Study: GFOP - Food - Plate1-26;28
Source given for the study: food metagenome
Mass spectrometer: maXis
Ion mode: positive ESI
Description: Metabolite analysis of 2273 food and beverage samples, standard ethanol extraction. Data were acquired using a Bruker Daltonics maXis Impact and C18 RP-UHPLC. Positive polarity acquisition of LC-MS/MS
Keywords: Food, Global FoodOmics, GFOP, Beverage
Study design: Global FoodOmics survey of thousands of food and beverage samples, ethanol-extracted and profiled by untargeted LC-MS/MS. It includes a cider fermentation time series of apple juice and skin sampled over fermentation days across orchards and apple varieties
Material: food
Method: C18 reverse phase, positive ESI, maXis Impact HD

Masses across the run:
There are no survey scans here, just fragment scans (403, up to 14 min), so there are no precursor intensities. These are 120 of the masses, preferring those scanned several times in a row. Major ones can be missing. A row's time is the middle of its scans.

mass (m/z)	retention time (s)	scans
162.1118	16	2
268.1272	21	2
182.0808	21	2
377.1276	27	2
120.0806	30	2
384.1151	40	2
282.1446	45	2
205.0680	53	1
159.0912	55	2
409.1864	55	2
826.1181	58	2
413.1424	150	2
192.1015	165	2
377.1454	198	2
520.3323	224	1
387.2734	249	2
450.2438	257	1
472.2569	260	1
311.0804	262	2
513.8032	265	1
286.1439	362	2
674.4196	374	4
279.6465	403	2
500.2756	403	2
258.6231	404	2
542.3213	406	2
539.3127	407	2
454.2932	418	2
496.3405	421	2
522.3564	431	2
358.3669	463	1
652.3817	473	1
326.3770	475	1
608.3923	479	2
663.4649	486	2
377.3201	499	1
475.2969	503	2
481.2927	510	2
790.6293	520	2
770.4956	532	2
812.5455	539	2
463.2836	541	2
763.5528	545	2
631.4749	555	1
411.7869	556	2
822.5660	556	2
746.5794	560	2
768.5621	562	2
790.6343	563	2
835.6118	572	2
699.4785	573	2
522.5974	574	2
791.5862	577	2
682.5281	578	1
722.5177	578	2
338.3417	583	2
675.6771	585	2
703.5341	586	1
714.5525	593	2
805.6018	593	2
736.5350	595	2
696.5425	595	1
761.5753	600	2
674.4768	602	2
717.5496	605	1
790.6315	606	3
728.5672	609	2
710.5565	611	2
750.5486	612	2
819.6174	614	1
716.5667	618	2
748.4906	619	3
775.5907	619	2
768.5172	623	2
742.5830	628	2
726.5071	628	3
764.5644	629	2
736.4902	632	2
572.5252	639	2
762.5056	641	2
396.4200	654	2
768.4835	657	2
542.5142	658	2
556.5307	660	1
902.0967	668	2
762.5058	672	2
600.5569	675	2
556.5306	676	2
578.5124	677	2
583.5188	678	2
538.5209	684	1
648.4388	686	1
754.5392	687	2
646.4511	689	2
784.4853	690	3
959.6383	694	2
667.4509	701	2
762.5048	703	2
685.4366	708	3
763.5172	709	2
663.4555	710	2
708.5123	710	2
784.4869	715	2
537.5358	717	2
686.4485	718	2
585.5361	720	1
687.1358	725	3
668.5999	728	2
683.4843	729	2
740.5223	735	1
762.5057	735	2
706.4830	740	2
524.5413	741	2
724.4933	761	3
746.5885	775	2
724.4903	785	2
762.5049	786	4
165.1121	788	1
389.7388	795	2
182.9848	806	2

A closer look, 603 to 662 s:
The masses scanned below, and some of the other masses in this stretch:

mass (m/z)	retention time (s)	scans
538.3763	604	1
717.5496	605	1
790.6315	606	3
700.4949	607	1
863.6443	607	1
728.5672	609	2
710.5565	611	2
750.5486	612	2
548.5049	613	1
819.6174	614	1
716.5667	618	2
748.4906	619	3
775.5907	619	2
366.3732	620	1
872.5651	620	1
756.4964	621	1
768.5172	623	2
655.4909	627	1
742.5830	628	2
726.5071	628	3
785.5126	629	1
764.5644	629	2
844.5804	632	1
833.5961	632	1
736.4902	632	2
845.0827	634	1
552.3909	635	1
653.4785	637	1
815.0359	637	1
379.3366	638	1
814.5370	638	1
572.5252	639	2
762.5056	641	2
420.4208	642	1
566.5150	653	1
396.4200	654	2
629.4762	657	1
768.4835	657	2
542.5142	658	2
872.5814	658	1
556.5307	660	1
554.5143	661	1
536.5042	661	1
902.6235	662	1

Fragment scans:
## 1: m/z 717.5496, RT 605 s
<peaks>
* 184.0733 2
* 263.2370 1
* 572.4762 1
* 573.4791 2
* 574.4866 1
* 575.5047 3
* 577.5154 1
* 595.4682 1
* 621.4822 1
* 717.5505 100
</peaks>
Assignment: Candidate ion formulas, none certain: C39H78N2O7P+, score 0.15.

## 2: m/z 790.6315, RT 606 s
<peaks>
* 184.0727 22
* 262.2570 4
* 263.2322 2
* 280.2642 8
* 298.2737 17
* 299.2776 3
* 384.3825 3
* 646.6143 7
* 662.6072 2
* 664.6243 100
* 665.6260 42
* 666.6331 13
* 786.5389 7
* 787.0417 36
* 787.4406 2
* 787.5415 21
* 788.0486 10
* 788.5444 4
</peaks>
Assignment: Best ion formula, uncertain: C44H89NO8P+. This scan alone may not settle the call. (p = 0.90).
Peaks: 664.6243: C42H82NO4+ | 646.6143: C42H80NO3+ | 298.2737: C18H36NO2+ | 280.2642: C18H34NO+ | 184.0727: C5H15NO4P+

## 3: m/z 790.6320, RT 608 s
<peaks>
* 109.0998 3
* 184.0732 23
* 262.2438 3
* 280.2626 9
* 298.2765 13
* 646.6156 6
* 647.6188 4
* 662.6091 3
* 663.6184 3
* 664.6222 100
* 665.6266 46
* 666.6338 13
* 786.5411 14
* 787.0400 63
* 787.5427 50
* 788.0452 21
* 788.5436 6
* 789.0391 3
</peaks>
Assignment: The ion is C44H89NO8P+. This scan alone may not settle the call. (p = 0.92).
Peaks: 664.6222: C42H82NO4+ | 280.2626: C18H34NO+ | 184.0732: C5H15NO4P+

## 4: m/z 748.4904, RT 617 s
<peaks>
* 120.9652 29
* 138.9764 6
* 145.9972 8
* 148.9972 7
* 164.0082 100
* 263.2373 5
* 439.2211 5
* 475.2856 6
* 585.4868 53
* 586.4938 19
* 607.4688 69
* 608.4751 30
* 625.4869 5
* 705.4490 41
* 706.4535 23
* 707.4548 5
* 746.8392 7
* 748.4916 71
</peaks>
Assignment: Ion C40H72NNaO8P+, likely [M+Na]+ of C40H72NO8P; structure open. (p = 0.89).
Peaks: 748.4916: precursor | 706.4535: C38H68NaO8P+• | 705.4490: C38H67NaO8P+ | 263.2373: C18H31O+ | 164.0082: C2H8NNaO4P+ | 148.9972: C2H7NaO4P+ | 145.9972: C2H6NNaO3P+

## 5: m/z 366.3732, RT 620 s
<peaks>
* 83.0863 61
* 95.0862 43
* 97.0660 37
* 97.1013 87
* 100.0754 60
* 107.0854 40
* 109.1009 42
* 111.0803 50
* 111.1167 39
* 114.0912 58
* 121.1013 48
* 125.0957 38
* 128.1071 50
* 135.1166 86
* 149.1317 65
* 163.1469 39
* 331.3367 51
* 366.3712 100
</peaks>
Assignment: A weak lead: FA 24:1 amide, C24H47NO, [M+H]+. (p = 0.54).
Peaks: 366.3712: precursor | 331.3367: C24H43+ | 163.1469: C12H19+ | 149.1317: C11H17+ | 135.1166: C10H15+ | 128.1071: C7H14NO+ | 125.0957: C8H13O+ | 121.1013: C9H13+ | 114.0912: C6H12NO+ | 111.1167: C8H15+ | 111.0803: C7H11O+ | 109.1009: C8H13+ | 107.0854: C8H11+ | 100.0754: C5H10NO+ | 97.1013: C7H13+ | 95.0862: C7H11+ | 83.0863: C6H11+

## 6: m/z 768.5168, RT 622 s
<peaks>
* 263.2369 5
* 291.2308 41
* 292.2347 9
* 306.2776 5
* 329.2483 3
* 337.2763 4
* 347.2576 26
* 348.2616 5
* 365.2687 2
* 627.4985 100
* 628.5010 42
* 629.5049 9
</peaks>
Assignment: Best ion formula, uncertain: C42H75NO9P+. (p = 0.89). Class: Glycerophospholipids.
Peaks: 627.4985: C40H67O5+ | 347.2576: C22H35O3+ | 306.2776: C20H36NO+ | 291.2308: C19H31O2+ | 263.2369: C18H31O+

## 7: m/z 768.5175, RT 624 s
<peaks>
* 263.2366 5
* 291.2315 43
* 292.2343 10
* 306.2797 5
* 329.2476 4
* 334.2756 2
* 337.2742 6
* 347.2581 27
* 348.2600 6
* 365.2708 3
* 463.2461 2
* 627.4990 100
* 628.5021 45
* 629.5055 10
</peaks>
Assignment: Tentatively CCC=CCC=CCC=CCC=CCCCCC(=O)OCC(COP(=O)(O)OCCNC(=O)CCCCC)OC(=O)CCCCCCCCCCCC or a related isomer (C42H74NO9P, [M+H]+). (p = 0.52). Class: Glycerophospholipids.
Peaks: 627.4990: C40H67O5+ | 347.2581: C22H35O3+ | 337.2742: C21H37O3+ | 306.2797: C20H36NO+ | 291.2315: C19H31O2+ | 263.2366: C18H31O+

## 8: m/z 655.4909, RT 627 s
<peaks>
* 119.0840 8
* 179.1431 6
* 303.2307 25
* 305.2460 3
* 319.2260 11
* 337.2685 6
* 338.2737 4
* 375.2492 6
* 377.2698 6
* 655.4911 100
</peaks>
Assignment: Best ion formula, uncertain: C39H68NaO6+. (p = 0.70).
Peaks: 655.4911: precursor | 377.2698: C23H37O4+ | 375.2492: C21H36NaO4+ | 337.2685: C19H38NaO3+ | 319.2260: C20H31O3+ | 179.1431: C12H19O+

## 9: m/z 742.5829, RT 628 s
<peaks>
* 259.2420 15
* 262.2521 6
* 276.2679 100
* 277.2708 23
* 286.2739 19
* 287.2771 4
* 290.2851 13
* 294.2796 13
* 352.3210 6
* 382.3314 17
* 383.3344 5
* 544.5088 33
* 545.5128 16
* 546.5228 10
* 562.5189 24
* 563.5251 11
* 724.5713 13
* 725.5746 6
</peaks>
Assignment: Lipid HexCer 36:2;O3 (C42H79NO9, [M+H]+); chains and positions are not fixed. (p = 0.96).
Peaks: 724.5713: C42H78NO8+ | 562.5189: C36H68NO3+ | 546.5228: C36H68NO2+ | 544.5088: C36H66NO2+ | 382.3314: C23H44NO3+ | 352.3210: C22H42NO2+ | 294.2796: C19H36NO+ | 290.2851: C20H36N+ | 286.2739: C17H36NO2+ | 276.2679: C19H34N+ | 262.2521: C18H32N+ | 259.2420: C19H31+

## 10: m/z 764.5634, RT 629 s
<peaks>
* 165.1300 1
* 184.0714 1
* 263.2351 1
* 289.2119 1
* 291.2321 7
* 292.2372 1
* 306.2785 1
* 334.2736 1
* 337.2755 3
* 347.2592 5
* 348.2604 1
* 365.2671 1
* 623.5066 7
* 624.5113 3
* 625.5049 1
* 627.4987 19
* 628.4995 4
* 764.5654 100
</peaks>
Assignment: Comes out with scan 9, and together they fit one molecule, C42H79NO9, as [M+H]+ there and [M+Na]+ here. Likely the lipid HexCer 36:2;O3 (C42H79NO9, [M+Na]+). Another ion of the same compound would help confirm this. (p = 0.75).
Peaks: 764.5654: precursor | 625.5049: C37H69O7+ | 623.5066: C34H71O9+ | 347.2592: C22H35O3+ | 334.2736: C21H36NO2+ | 306.2785: C20H36NO+ | 291.2321: C19H31O2+ | 289.2119: C17H30NaO2+

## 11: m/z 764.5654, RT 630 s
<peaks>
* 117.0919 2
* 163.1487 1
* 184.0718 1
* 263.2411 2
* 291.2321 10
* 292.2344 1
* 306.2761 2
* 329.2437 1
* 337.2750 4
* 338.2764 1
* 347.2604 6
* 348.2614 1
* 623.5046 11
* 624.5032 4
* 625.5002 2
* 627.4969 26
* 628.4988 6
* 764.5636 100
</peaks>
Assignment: Elutes with scan 9, and the two masses fit one molecule, C42H79NO9, as [M+H]+ there and [M+Na]+ here. Likely the lipid HexCer 36:2;O3 (C42H79NO9, [M+Na]+). Another ion of the same compound would help confirm this. (p = 0.81).
Peaks: 764.5636: precursor | 624.5032: C33H70NO9+ | 347.2604: C25H33N+• | 337.2750: C21H37O3+ | 329.2437: C20H34NaO2+ | 306.2761: C18H37NNaO+ | 291.2321: C19H31O2+

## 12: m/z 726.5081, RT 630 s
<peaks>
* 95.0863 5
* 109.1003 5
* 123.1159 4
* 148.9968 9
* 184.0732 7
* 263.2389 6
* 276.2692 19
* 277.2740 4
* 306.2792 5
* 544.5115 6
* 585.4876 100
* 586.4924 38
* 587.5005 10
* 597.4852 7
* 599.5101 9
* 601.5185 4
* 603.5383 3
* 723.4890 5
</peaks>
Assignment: The ion is C40H73NO8P+. (p = 1.00).
Peaks: 601.5185: C39H69O4+ | 587.5005: C38H67O4+ | 585.4876: C38H65O4+ | 306.2792: C20H36NO+ | 276.2692: C19H34N+ | 184.0732: C5H15NO4P+ | 123.1159: C9H15+ | 109.1003: C8H13+ | 95.0863: C7H11+

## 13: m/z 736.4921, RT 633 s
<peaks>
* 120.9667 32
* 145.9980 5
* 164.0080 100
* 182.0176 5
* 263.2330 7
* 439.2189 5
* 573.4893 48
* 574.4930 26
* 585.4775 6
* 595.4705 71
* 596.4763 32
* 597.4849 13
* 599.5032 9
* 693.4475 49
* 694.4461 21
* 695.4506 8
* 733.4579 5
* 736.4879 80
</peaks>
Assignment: Ion C39H72NNaO8P+, likely [M+Na]+ of C39H72NO8P; structure open. (p = 0.97). Class: Glycerophospholipids.
Peaks: 736.4879: precursor | 693.4475: C37H67NaO8P+ | 573.4893: C37H65O4+ | 263.2330: C16H32NaO+ | 182.0176: C2H10NNaO5P+ | 164.0080: C2H8NNaO4P+ | 145.9980: C2H6NNaO3P+

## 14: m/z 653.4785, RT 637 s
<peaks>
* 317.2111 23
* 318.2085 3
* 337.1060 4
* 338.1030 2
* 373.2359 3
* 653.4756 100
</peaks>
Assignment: Best ion formula, uncertain: C39H66NaO6+.
Peaks: 653.4756: precursor | 317.2111: C20H29O3+

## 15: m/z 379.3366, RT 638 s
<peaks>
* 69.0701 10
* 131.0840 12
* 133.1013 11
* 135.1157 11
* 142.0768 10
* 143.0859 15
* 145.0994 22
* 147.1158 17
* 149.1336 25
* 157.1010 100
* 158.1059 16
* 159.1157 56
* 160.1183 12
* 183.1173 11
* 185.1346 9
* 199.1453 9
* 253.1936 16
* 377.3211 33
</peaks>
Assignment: Ion C28H43+, likely [M+H-2H2O]+ of C28H46O2; structure open. (p = 0.75). Class: Steroids and steroid derivatives.
Peaks: 253.1936: C19H25+ | 183.1173: C14H15+ | 159.1157: C12H15+ | 157.1010: C12H13+ | 147.1158: C11H15+ | 143.0859: C11H11+ | 135.1157: C10H15+ | 133.1013: C10H13+ | 69.0701: C5H9+

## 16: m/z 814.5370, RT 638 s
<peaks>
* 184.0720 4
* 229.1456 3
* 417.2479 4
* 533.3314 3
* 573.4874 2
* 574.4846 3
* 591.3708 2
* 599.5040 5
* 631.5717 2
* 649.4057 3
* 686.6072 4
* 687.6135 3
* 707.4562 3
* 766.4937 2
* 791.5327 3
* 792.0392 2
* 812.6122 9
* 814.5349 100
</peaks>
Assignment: Best ion formula, uncertain: C47H77NO8P+. This scan alone may not settle the call.

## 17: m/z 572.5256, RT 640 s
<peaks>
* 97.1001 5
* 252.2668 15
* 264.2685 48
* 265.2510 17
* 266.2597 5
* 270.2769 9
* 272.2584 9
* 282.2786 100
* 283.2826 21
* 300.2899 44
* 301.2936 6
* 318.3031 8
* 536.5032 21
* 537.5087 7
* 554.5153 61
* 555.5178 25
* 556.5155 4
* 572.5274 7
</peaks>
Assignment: Ion C34H70NO5+, likely [M+H]+ of C34H69NO5; structure open. (p = 0.99).
Peaks: 572.5274: precursor | 554.5153: C34H68NO4+ | 536.5032: C34H66NO3+ | 300.2899: C18H38NO2+ | 282.2786: C18H36NO+ | 272.2584: C16H34NO2+ | 265.2510: C18H33O+ | 264.2685: C18H34N+ | 252.2668: C17H34N+ | 97.1001: C7H13+

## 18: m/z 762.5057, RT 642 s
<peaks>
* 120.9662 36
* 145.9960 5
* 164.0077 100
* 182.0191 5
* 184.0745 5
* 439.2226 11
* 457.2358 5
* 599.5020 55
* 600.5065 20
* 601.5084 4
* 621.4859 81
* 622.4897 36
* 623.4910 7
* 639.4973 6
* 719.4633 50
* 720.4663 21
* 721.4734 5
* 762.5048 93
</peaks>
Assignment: The ion is C41H74NNaO8P+. (p = 0.95).
Peaks: 762.5048: precursor | 721.4734: C39H71NaO8P+ | 719.4633: C39H69NaO8P+ | 457.2358: C23H38O7P+ | 182.0191: C2H10NNaO5P+ | 164.0077: C2H8NNaO4P+

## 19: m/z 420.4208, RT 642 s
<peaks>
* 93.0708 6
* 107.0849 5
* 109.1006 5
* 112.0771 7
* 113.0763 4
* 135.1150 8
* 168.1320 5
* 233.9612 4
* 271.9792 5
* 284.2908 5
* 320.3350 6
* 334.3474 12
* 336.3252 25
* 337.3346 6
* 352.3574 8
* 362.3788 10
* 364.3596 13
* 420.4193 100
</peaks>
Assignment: Precursor loses C5H8 to 352.3574. Fragments with one fitting formula: 109.1006 C8H13+, 107.0849 C8H11+.

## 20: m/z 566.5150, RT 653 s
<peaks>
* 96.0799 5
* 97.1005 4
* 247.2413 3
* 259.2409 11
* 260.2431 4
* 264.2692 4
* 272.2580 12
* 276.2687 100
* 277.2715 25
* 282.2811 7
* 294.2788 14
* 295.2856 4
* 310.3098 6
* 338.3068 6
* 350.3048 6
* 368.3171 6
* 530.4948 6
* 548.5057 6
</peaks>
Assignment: Likely the lipid Cer 35:2;O3 (C35H67NO4, [M+H]+). (p = 0.81).
Peaks: 548.5057: C35H66NO3+ | 530.4948: C35H64NO2+ | 368.3171: C22H42NO3+ | 350.3048: C22H40NO2+ | 338.3068: C21H40NO2+ | 310.3098: C20H40NO+ | 294.2788: C19H36NO+ | 276.2687: C19H34N+ | 272.2580: C16H34NO2+ | 264.2692: C18H34N+ | 259.2409: C19H31+ | 96.0799: C6H10N+

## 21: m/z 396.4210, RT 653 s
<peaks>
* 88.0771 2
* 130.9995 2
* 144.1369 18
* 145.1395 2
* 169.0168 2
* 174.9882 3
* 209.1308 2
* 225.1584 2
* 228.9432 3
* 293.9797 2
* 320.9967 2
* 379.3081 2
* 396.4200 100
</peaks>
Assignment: The ion is C26H54NO+. This scan alone may not settle the call.

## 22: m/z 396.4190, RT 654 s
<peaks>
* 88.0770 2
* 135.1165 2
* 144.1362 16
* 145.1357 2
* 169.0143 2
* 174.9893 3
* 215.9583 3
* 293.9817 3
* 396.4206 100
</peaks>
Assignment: Best ion formula, uncertain: C26H54NO+.

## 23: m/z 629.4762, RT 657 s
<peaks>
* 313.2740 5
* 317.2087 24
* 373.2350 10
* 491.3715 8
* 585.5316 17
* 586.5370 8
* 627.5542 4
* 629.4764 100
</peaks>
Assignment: Best ion formula, uncertain: C37H66NaO6+.
Peaks: 629.4764: precursor | 373.2350: C21H34NaO4+ | 313.2740: C19H37O3+

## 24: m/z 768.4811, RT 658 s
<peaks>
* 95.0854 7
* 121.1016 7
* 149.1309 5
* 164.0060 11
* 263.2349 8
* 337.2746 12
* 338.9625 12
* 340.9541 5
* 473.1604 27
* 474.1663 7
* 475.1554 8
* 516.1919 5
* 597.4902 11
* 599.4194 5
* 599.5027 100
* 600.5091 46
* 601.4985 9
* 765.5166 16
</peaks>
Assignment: Fragments with one fitting formula: 121.1016 C9H13+, 95.0854 C7H11+.

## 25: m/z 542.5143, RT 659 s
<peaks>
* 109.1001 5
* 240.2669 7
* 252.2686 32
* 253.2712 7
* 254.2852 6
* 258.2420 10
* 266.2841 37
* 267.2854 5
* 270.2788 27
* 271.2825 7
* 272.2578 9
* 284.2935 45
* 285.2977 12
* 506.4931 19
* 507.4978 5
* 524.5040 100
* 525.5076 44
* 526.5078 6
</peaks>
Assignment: Ion C33H68NO4+, likely [M+H]+ of C33H67NO4; structure open. (p = 0.99). Class: Sphingolipids.
Peaks: 524.5040: C33H66NO3+ | 506.4931: C33H64NO2+ | 284.2935: C18H38NO+ | 272.2578: C16H34NO2+ | 270.2788: C17H36NO+ | 266.2841: C18H36N+ | 258.2420: C15H32NO2+ | 254.2852: C17H36N+ | 252.2686: C17H34N+ | 240.2669: C16H34N+ | 109.1001: C8H13+

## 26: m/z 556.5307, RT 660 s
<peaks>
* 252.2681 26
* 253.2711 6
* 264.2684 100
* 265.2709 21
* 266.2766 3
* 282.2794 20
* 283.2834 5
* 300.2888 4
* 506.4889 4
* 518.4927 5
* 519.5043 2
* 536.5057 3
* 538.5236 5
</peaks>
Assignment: A weak lead: Cer 34:0;O3, C34H69NO4, [M+H]+. (p = 0.59).
Peaks: 282.2794: C18H36NO+ | 264.2684: C18H34N+ | 252.2681: C17H34N+

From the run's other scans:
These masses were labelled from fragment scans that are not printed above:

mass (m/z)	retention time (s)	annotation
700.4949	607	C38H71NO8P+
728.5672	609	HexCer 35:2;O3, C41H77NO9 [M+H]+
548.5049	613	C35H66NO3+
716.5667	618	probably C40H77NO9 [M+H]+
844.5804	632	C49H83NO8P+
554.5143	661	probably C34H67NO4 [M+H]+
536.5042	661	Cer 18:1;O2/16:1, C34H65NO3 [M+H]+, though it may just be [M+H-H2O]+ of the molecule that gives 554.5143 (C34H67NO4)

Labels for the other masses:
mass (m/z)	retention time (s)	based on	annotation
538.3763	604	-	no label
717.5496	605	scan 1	no label
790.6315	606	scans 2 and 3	tentatively C44H89NO8P+
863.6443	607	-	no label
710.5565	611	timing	probably [M+H-H2O]+ of the molecule that gives 728.5672 (HexCer 35:2;O3)
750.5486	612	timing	probably [M+Na]+ of the molecule that gives 728.5672 (HexCer 35:2;O3)
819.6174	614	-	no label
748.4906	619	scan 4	probably C40H72NO8P [M+Na]+
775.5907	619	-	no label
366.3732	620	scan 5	tentatively FA 24:1 amide, C24H47NO [M+H]+, usually a lab contaminant
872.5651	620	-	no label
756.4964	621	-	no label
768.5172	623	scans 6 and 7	tentatively CCC=CCC=CCC=CCC=CCCCCC(=O)OCC(COP(=O)(O)OCCNC(=O)CCCCC)OC(=O)CCCCCCCCCCCC or an isomer, C42H74NO9P [M+H]+
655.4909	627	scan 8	tentatively C39H68NaO6+
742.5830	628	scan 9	HexCer 36:2;O3, C42H79NO9 [M+H]+
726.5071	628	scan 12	C40H73NO8P+
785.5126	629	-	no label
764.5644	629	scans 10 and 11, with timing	probably [M+Na]+ of the molecule that gives 742.5830 (HexCer 36:2;O3)
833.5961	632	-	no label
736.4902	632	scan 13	probably C39H72NO8P [M+Na]+
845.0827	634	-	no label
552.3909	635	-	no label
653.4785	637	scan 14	tentatively C39H66NaO6+
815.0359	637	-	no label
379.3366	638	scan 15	probably C28H46O2 [M+H-2H2O]+
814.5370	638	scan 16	tentatively C47H77NO8P+
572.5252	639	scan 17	probably C34H69NO5 [M+H]+
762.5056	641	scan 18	C41H74NNaO8P+
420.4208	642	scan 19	no label
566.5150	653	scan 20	likely Cer 35:2;O3, C35H67NO4 [M+H]+
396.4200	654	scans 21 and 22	probably C26H54NO+
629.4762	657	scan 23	tentatively C37H66NaO6+
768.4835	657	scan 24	no label
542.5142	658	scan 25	probably C33H67NO4 [M+H]+
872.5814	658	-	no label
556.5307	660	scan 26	tentatively Cer 34:0;O3, C34H69NO4 [M+H]+
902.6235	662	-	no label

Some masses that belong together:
- At 609 s, 3 masses probably come from one molecule, HexCer 35:2;O3 (C41H77NO9): 728.5672 [M+H]+, 750.5486 [M+Na]+ and 710.5565 [M+H-H2O]+.
- At 628 s, 2 masses probably come from one molecule, HexCer 36:2;O3 (C42H79NO9): 742.5830 [M+H]+ and 764.5644 [M+Na]+.